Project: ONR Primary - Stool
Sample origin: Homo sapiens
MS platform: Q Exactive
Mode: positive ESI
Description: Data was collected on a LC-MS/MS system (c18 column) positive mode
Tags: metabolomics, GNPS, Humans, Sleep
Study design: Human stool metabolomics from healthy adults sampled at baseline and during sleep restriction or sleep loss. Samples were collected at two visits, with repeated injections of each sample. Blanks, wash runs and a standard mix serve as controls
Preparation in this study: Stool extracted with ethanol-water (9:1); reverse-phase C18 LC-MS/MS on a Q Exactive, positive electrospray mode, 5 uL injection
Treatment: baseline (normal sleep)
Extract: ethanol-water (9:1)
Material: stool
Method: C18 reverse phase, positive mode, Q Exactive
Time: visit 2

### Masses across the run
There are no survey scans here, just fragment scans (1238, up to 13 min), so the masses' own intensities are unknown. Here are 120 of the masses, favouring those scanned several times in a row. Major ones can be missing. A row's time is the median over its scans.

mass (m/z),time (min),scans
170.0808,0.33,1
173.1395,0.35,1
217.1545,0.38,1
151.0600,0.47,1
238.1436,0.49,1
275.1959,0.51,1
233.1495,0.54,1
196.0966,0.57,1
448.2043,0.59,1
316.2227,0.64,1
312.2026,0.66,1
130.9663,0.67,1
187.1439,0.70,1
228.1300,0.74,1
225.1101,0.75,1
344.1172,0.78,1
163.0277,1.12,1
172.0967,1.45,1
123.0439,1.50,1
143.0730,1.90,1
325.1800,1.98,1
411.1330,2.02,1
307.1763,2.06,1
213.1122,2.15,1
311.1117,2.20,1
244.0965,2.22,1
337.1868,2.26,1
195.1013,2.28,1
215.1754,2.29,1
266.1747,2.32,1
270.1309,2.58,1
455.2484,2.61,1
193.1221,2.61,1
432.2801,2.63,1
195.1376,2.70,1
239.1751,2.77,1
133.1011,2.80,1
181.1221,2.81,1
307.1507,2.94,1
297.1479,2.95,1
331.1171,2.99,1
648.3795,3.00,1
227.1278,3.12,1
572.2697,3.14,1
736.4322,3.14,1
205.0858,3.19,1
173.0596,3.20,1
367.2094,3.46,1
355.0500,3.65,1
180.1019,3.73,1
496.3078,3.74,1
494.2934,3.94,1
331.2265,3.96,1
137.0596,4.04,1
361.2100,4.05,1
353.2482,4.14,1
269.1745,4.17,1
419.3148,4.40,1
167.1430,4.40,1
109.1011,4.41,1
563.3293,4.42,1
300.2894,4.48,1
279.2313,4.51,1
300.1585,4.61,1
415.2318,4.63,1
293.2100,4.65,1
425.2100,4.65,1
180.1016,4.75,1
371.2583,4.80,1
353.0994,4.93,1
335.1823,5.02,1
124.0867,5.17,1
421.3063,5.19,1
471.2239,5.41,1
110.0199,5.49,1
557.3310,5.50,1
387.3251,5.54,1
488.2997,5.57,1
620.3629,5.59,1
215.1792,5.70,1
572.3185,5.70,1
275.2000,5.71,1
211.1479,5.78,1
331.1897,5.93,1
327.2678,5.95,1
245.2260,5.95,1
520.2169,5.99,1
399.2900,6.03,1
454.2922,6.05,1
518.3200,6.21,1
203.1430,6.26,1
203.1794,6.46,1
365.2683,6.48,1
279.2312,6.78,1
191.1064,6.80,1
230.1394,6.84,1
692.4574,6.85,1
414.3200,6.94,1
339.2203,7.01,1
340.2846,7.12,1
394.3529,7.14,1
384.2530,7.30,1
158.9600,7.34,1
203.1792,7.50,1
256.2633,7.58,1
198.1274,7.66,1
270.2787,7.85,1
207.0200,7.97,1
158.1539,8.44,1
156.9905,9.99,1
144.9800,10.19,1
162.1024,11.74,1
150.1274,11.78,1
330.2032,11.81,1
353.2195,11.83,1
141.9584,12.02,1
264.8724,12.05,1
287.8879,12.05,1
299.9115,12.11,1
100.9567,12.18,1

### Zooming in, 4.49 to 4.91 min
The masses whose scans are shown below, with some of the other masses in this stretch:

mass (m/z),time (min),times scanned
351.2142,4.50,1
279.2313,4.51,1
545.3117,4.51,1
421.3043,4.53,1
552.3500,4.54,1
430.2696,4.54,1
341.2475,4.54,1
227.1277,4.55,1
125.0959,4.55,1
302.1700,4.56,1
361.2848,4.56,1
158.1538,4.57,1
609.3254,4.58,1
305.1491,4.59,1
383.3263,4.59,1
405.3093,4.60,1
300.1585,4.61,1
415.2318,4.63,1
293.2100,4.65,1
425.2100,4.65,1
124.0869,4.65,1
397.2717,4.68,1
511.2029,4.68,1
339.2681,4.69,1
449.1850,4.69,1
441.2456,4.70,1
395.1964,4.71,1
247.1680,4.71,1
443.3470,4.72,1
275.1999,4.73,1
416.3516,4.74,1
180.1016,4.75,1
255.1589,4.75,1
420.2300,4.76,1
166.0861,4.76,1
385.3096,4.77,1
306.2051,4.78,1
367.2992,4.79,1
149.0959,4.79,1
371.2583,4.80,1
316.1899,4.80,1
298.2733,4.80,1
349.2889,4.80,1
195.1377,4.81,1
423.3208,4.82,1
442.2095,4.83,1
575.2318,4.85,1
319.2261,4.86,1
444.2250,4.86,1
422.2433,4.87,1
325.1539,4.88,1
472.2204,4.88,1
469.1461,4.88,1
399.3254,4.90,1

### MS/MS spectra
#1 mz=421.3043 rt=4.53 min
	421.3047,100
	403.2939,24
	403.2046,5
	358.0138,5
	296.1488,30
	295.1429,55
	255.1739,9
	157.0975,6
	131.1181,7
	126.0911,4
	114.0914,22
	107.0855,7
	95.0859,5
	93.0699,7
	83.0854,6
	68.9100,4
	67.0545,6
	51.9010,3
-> Best ion formula, uncertain: C22H42N2NaO4+. Another ion of the same compound would help confirm this.

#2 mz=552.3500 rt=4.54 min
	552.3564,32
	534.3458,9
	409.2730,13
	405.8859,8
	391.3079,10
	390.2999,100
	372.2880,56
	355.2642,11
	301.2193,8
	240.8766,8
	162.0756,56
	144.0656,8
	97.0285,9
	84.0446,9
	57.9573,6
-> Composition C30H50NO8+; not identified further.
Peaks:
  84.0446 C4H6NO+
  97.0285 C5H5O2+
  144.0656 C6H10NO3+
  162.0756 C6H12NO4+
  355.2642 C24H35O2+
  390.2999 C24H40NO3+
  409.2730 C27H37O3+
  552.3564 precursor

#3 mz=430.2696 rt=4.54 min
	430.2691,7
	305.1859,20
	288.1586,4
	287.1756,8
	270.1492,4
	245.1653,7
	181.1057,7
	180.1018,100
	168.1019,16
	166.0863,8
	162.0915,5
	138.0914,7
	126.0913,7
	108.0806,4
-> Composition C24H36N3O4+; not identified further.
Peaks:
  108.0806 C7H10N+
  126.0913 C7H12NO+
  138.0914 C8H12NO+
  162.0915 C10H12NO+
  166.0863 C9H12NO2+
  168.1019 C9H14NO2+
  180.1018 C10H14NO2+
  245.1653 C15H21N2O+
  287.1756 C17H23N2O2+
  288.1586 C17H22NO3+
  305.1859 C17H25N2O3+
  430.2691 precursor

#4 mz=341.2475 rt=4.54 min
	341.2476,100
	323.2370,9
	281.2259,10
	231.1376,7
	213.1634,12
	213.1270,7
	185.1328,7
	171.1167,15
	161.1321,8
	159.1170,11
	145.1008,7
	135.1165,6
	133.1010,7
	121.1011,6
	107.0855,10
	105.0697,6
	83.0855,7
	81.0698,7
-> Ion C23H33O2+, likely [M+H-2H2O]+ of C23H36O4; structure open. Class: Steroids and steroid derivatives.
Ranked candidates for C23H36O4 [M+H-2H2O]+:
  CC(CC(=O)O)C1CCC2C3C=CC4CC(O)CCC4(C)C3CC(O)C12C (0.08)
  CC(CC(=O)O)C1C=CC2C3C(O)CC4CC(O)CCC4(C)C3CCC12C (in silico) (0.03)
  other (0.89)
Peaks:
  81.0698 C6H9+
  83.0855 C6H11+
  105.0697 C8H9+
  107.0855 C8H11+
  121.1011 C9H13+
  133.1010 C10H13+
  135.1165 C10H15+
  145.1008 C11H13+
  159.1170 C12H15+
  161.1321 C12H17+
  171.1167 C13H15+
  185.1328 C14H17+
  213.1270 C15H17O+
  213.1634 C16H21+
  231.1376 C15H19O2+
  281.2259 C21H29+ loss of C2H4O2
  323.2370 C23H31O+ loss of H2O
  341.2476 precursor

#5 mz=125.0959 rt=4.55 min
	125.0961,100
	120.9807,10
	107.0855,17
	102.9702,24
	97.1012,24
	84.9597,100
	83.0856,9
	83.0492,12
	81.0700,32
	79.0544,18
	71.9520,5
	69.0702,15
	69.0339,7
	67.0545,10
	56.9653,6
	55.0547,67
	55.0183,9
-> Ion C8H13O+, likely [M+H]+ of C8H12O; structure open.
Peaks:
  55.0183 C3H3O+ loss of C5H10
  55.0547 C4H7+ loss of C4H6O
  67.0545 C5H7+ loss of C3H6O
  69.0339 C4H5O+ loss of C4H8
  69.0702 C5H9+ loss of C3H4O
  79.0544 C6H7+ loss of C2H6O
  81.0700 C6H9+ loss of C2H4O
  83.0492 C5H7O+ loss of C3H6
  83.0856 C6H11+ loss of C2H2O
  97.1012 C7H13+ loss of CO
  107.0855 C8H11+ loss of H2O
  125.0961 precursor

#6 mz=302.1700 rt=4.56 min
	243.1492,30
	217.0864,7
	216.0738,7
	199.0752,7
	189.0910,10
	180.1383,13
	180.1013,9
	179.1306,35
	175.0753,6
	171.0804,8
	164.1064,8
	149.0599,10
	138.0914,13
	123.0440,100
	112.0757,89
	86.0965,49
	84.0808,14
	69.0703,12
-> Fragments with one fitting formula: 138.0914 C8H12NO+, 123.0440 C7H7O2+, 112.0757 C6H10NO+, 86.0965 C5H12N+, 84.0808 C5H10N+, 69.0703 C5H9+. Possible markers: 86.0965 (leucine or isoleucine immonium).

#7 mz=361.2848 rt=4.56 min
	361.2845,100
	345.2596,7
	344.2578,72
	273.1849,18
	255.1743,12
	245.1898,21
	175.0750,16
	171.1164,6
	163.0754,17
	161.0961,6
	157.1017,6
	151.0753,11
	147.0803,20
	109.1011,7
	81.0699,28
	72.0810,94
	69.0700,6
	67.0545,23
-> Composition C22H37N2O2+; not identified further.
Peaks:
  67.0545 C5H7+
  69.0700 C5H9+
  72.0810 C4H10N+
  81.0699 C6H9+
  109.1011 C8H13+
  147.0803 C10H11O+
  151.0753 C9H11O2+
  157.1017 C12H13+
  161.0961 C11H13O+
  163.0754 C10H11O2+
  171.1164 C13H15+
  175.0750 C11H11O2+
  245.1898 C17H25O+
  273.1849 C18H25O2+ loss of C4H12N2
  344.2578 C22H34NO2+ loss of NH3
  361.2845 precursor

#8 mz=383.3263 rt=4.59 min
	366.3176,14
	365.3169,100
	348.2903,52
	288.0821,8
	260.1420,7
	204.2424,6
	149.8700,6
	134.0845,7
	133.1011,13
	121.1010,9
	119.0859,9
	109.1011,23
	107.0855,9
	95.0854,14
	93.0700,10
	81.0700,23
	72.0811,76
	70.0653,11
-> Ion C22H43N2O3+, likely [M+H]+ of C22H42N2O3; structure open.
Peaks:
  70.0653 C4H8N+
  72.0811 C4H10N+
  81.0700 C6H9+
  93.0700 C7H9+
  95.0854 C7H11+
  107.0855 C8H11+
  109.1011 C8H13+
  119.0859 C9H11+
  121.1010 C9H13+
  133.1011 C10H13+
  348.2903 C22H38NO2+ loss of H2O + NH3
  365.3169 C22H41N2O2+ loss of H2O

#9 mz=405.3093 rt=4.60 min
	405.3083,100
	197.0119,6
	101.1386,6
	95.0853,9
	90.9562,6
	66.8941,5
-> Appears at about the same time as scan 8, and the two masses fit one molecule, C22H42N2O3, as [M+H]+ there and [M+Na]+ here. The ion is then C22H42N2NaO3+.

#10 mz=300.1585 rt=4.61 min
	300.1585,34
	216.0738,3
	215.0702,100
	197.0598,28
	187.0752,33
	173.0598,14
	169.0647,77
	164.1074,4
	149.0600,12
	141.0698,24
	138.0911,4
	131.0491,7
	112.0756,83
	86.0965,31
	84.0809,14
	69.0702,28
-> Tentatively O=C(C=CC=CC=Cc1ccc(O)c(O)c1)N1CCCCC1 (C18H21NO3, [M+H]+).
Ranked candidates for C18H21NO3 [M+H]+:
  O=C(C=CC=CC=Cc1ccc(O)c(O)c1)N1CCCCC1 (0.56)
  other (0.44)
Peaks:
  69.0702 C5H9+
  84.0809 C5H10N+
  86.0965 C5H12N+
  112.0756 C6H10NO+
  131.0491 C9H7O+
  141.0698 C11H9+
  149.0600 C9H9O2+
  164.1074 C10H14NO+
  169.0647 C12H9O+
  173.0598 C11H9O2+
  187.0752 C12H11O2+
  197.0598 C13H9O2+
  215.0702 C13H11O3+ loss of C5H11N
  300.1585 precursor

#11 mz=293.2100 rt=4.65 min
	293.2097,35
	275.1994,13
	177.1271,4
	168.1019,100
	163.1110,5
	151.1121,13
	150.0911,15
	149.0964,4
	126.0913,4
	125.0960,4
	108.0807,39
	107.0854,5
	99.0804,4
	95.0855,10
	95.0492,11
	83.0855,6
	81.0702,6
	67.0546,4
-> Composition C18H29O3+; not identified further. Much of the strong signal is not assigned to this ion.

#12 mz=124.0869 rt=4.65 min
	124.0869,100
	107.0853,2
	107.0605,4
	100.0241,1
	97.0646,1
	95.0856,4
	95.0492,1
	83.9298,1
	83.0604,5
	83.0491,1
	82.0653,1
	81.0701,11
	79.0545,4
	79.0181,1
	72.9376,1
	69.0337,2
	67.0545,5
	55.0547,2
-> Composition C6H10N3+; not identified further.

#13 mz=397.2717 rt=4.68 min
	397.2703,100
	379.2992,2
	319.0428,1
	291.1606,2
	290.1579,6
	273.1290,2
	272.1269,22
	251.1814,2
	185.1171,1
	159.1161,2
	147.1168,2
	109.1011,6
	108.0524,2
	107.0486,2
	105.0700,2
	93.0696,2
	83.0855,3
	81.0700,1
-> Fragments with one fitting formula: 147.1168 C11H15+, 109.1011 C8H13+, 105.0700 C8H9+, 93.0696 C7H9+, 83.0855 C6H11+, 81.0700 C6H9+.

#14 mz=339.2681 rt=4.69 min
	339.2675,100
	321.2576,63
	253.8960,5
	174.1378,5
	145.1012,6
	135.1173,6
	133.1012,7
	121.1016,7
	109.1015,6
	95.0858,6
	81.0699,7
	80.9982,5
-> Best ion formula, uncertain: C24H35O+.
Peaks:
  81.0699 C6H9+
  95.0858 C7H11+
  109.1015 C8H13+
  121.1016 C9H13+
  133.1012 C10H13+
  135.1173 C10H15+
  145.1012 C11H13+
  321.2576 C24H33+ loss of H2O
  339.2675 precursor

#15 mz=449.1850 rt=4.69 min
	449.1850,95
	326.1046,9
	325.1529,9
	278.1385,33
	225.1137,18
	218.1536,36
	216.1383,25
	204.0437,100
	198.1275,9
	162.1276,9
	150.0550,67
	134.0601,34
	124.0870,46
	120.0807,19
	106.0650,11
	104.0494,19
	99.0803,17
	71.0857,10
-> Ion C21H29N4O5S+, likely [M+H]+ of C21H28N4O5S; structure open.
Ranked candidates for C21H28N4O5S [M+H]+:
  CCCCCC(=O)CC(Nc1ccc(S(=O)(=O)Nc2nc(C)cc(C)n2)cc1)C(=O)O (in silico) (0.11)
  other (0.89)
Peaks:
  71.0857 C5H11+
  99.0803 C6H11O+
  104.0494 C7H6N+
  106.0650 C7H8N+
  120.0807 C8H10N+
  124.0870 C6H10N3+
  134.0601 C8H8NO+
  150.0550 C8H8NO2+
  162.1276 C11H16N+
  198.1275 C14H16N+
  216.1383 C14H18NO+
  218.1536 C14H20NO+
  225.1137 C13H13N4+
  278.1385 C15H20NO4+
  449.1850 precursor

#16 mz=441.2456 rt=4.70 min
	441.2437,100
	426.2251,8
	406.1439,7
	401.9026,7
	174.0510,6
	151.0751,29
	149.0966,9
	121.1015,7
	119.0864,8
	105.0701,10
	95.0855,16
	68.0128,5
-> Fragments with one fitting formula: 149.0966 C10H13O+, 121.1015 C9H13+, 105.0701 C8H9+, 95.0855 C7H11+, 68.0128 C3H2NO+.

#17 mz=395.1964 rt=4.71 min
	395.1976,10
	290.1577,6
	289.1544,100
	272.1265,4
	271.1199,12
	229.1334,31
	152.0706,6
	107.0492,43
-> Ion C23H27N2O4+, likely [M+H]+ of C23H26N2O4; structure open.
Peaks:
  107.0492 C7H7O+
  152.0706 C8H10NO2+
  229.1334 C14H17N2O+
  271.1199 C16H17NO3+•
  289.1544 C16H21N2O3+
  395.1976 precursor

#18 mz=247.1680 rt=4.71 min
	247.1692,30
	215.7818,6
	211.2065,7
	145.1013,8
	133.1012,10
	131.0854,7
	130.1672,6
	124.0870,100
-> The ion at 124.0870 would be the monomer if this is a proton-bound dimer. Fragments with one fitting formula: 145.1013 C11H13+, 133.1012 C10H13+, 131.0854 C10H11+, 124.0870 C6H10N3+.

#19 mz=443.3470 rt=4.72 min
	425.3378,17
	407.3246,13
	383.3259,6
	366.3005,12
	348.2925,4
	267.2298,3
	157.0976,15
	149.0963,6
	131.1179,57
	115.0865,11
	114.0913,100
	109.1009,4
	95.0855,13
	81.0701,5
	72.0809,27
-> Ion C24H47N2O5+, likely [M+H]+ of C24H46N2O5; structure open.
Peaks:
  72.0809 C4H10N+
  81.0701 C6H9+
  95.0855 C7H11+
  114.0913 C6H12NO+
  115.0865 C5H11N2O+
  131.1179 C6H15N2O+
  149.0963 C10H13O+
  157.0976 C7H13N2O2+
  366.3005 C22H40NO3+ loss of C2H7NO2
  383.3259 C22H43N2O3+ loss of C2H4O2
  425.3378 C24H45N2O4+ loss of H2O

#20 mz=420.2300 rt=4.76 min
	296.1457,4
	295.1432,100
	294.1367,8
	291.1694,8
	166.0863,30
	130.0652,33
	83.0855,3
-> Fragments with one fitting formula: 166.0863 C9H12NO2+, 130.0652 C9H8N+. Possible markers: 130.0652 (indole methylene).

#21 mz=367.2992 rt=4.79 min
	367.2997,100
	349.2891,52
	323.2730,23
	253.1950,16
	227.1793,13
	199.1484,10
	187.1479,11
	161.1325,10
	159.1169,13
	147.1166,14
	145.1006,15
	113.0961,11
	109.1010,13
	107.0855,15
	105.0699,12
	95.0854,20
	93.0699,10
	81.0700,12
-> Composition C26H39O+; not identified further. Class: Steroids and steroid derivatives.
Peaks:
  81.0700 C6H9+
  93.0699 C7H9+
  95.0854 C7H11+
  105.0699 C8H9+
  107.0855 C8H11+
  109.1010 C8H13+
  113.0961 C7H13O+
  145.1006 C11H13+
  147.1166 C11H15+
  159.1169 C12H15+
  161.1325 C12H17+
  187.1479 C14H19+
  199.1484 C15H19+
  227.1793 C17H23+
  253.1950 C19H25+
  323.2730 C24H35+ loss of C2H4O
  349.2891 C26H37+ loss of H2O
  367.2997 precursor

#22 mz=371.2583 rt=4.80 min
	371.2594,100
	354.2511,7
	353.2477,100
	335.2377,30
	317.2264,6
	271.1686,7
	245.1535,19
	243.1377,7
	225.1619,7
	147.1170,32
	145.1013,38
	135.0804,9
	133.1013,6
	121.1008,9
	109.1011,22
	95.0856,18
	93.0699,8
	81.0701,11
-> [M+H-2H2O]+ of C24H38O5; a weak lead is 3-alpha-7-beta-12-keto, CC(CCC(=O)O)C1CCC2C3C(O)CC4CC(O)CCC4(C)C3CC(=O)C12C or something close to it. Class: Steroids and steroid derivatives.
Ranked candidates:
  3-alpha-7-beta-12-keto, CC(CCC(=O)O)C1CCC2C3C(O)CC4CC(O)CCC4(C)C3CC(=O)C12C as [M+H-2H2O]+ (0.39)
  9(11),(5beta)-Cholenic acid-3alpha-ol-12-one, CC(CCC(=O)O)C1CCC2C3CCC4CC(O)CCC4(C)C3=CC(=O)C12C as [M+H-H2O]+ (0.07)
  CC(CCC(=O)O)C1CCC2C3CCC4CC(O)CCC4(C)C3C(O)C(=O)C12C as [M+H-2H2O]+ (0.06)
  other (0.48)
Peaks:
  81.0701 C6H9+
  93.0699 C7H9+
  95.0856 C7H11+
  109.1011 C8H13+
  121.1008 C9H13+
  133.1013 C10H13+
  135.0804 C9H11O+
  145.1013 C11H13+
  147.1170 C11H15+
  243.1377 C16H19O2+
  245.1535 C16H21O2+
  271.1686 C18H23O2+
  317.2264 C24H29+ loss of 3 H2O
  335.2377 C24H31O+ loss of 2 H2O
  353.2477 C24H33O2+ loss of H2O
  371.2594 precursor

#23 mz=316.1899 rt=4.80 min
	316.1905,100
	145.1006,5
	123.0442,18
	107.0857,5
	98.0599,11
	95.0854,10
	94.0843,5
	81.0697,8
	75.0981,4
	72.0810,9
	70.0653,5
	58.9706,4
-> Best ion formula, uncertain: C19H26NO3+. Class: Phenols.
Ranked candidates for C19H25NO3 [M+H]+:
  O=C(C=CCCCCC=Cc1ccc(O)c(O)c1)N1CCCC1 (in silico) (0.18)
  other (0.82)
Peaks:
  70.0653 C4H8N+
  72.0810 C4H10N+
  81.0697 C6H9+
  95.0854 C7H11+
  98.0599 C5H8NO+
  107.0857 C8H11+
  123.0442 C7H7O2+
  145.1006 C11H13+
  316.1905 precursor

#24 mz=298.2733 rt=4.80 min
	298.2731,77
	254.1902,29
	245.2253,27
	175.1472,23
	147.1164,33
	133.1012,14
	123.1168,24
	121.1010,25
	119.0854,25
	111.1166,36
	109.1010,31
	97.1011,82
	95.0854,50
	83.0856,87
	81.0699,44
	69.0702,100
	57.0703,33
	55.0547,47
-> Composition C18H36NO2+; not identified further.
Peaks:
  55.0547 C4H7+
  57.0703 C4H9+
  69.0702 C5H9+
  81.0699 C6H9+
  83.0856 C6H11+
  95.0854 C7H11+
  97.1011 C7H13+
  109.1010 C8H13+
  111.1166 C8H15+
  119.0854 C9H11+
  121.1010 C9H13+
  123.1168 C9H15+
  133.1012 C10H13+
  147.1164 C11H15+
  298.2731 precursor

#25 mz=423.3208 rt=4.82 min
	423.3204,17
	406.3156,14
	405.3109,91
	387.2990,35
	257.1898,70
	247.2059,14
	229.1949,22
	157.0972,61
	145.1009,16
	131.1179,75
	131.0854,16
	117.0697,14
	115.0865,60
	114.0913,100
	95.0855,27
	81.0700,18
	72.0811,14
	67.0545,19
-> Ion C24H43N2O4+, likely [M+H]+ of C24H42N2O4; structure open.
Peaks:
  67.0545 C5H7+
  72.0811 C4H10N+
  81.0700 C6H9+
  95.0855 C7H11+
  114.0913 C6H12NO+
  115.0865 C5H11N2O+
  117.0697 C9H9+
  131.0854 C10H11+
  131.1179 C6H15N2O+
  145.1009 C11H13+
  157.0972 C7H13N2O2+
  229.1949 C17H25+
  247.2059 C17H27O+
  405.3109 C24H41N2O3+ loss of H2O
  423.3204 precursor

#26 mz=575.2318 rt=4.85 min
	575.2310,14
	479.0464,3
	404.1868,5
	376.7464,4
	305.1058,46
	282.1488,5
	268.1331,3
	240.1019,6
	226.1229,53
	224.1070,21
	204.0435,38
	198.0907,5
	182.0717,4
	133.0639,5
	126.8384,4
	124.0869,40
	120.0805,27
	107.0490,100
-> Fragments with one fitting formula: 124.0869 C6H10N3+, 120.0805 C8H10N+, 107.0490 C7H7O+. Possible markers: 120.0805 (phenylalanine immonium).

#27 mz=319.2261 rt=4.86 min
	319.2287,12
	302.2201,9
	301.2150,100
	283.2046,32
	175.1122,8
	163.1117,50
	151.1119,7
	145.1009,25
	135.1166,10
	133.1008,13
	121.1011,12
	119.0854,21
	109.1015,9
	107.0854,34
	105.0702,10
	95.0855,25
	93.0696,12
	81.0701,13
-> Composition C20H31O3+; not identified further.
Peaks:
  81.0701 C6H9+
  93.0696 C7H9+
  95.0855 C7H11+
  105.0702 C8H9+
  107.0854 C8H11+
  109.1015 C8H13+
  119.0854 C9H11+
  121.1011 C9H13+
  133.1008 C10H13+
  135.1166 C10H15+
  145.1009 C11H13+
  151.1119 C10H15O+
  163.1117 C11H15O+
  175.1122 C12H15O+
  283.2046 C20H27O+ loss of 2 H2O
  319.2287 precursor

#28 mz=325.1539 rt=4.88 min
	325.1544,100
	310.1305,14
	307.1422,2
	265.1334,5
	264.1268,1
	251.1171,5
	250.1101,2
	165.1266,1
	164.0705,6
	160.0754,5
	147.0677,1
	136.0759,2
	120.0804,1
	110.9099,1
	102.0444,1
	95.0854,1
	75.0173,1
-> Composition C19H21N2O3+; not identified further.
Peaks:
  95.0854 C7H11+
  120.0804 C8H10N+
  136.0759 C8H10NO+
  160.0754 C10H10NO+
  164.0705 C9H10NO2+
  165.1266 C11H17O+
  250.1101 C16H14N2O+•
  251.1171 C16H15N2O+ loss of C3H6O2
  265.1334 C17H17N2O+ loss of C2H4O2
  310.1305 C18H18N2O3+•
  325.1544 precursor

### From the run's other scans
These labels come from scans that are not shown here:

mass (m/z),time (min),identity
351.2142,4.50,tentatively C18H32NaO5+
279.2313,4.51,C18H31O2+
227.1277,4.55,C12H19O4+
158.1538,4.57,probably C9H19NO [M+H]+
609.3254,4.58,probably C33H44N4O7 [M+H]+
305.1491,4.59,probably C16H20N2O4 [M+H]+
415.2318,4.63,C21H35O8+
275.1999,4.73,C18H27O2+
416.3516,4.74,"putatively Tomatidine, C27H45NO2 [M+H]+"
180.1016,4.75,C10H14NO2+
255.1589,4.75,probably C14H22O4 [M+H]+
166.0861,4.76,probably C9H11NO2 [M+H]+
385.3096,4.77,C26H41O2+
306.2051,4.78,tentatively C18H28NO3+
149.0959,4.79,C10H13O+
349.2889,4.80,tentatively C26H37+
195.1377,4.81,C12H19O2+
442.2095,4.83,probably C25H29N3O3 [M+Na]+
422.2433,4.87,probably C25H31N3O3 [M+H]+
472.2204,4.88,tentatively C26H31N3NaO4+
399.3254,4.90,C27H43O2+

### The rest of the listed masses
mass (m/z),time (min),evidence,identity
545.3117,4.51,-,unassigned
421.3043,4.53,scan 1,tentatively C22H42N2NaO4+
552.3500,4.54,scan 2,C30H50NO8+
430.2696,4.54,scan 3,C24H36N3O4+
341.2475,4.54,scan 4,probably C23H36O4 [M+H-2H2O]+
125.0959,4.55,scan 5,probably C8H12O [M+H]+
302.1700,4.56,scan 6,unassigned
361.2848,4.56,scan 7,C22H37N2O2+
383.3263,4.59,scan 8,probably C22H42N2O3 [M+H]+
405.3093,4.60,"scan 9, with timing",probably [M+Na]+ of the molecule that gives 383.3263 (C22H42N2O3)
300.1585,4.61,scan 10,"tentatively O=C(C=CC=CC=Cc1ccc(O)c(O)c1)N1CCCCC1, C18H21NO3 [M+H]+"
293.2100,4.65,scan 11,probably C18H29O3+ (the spectrum may be mixed)
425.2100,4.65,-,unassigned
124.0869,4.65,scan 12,probably C6H10N3+
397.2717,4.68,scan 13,unassigned
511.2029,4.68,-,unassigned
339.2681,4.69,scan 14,tentatively C24H35O+
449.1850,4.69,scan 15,probably C21H28N4O5S [M+H]+
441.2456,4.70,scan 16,unassigned
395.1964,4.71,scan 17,probably C23H26N2O4 [M+H]+
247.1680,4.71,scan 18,unassigned
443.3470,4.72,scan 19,probably C24H46N2O5 [M+H]+
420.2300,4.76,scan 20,unassigned
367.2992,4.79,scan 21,C26H39O+
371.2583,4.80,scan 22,"tentatively 3-alpha-7-beta-12-keto or an isomer, C24H38O5 [M+H-2H2O]+"
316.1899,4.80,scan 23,tentatively C19H26NO3+
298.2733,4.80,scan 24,C18H36NO2+
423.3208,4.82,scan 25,probably C24H42N2O4 [M+H]+
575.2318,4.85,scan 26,unassigned
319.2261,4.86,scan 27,C20H31O3+
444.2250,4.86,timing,probably [M+Na]+ of the molecule that gives 422.2433 (C25H31N3O3)
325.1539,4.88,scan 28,C19H21N2O3+
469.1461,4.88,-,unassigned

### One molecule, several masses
- At 4.59 min, 2 masses probably come from one molecule, C22H42N2O3: 383.3263 [M+H]+ and 405.3093 [M+Na]+.
- At 4.87 min, 2 masses probably come from one molecule, C25H31N3O3: 422.2433 [M+H]+ and 444.2250 [M+Na]+.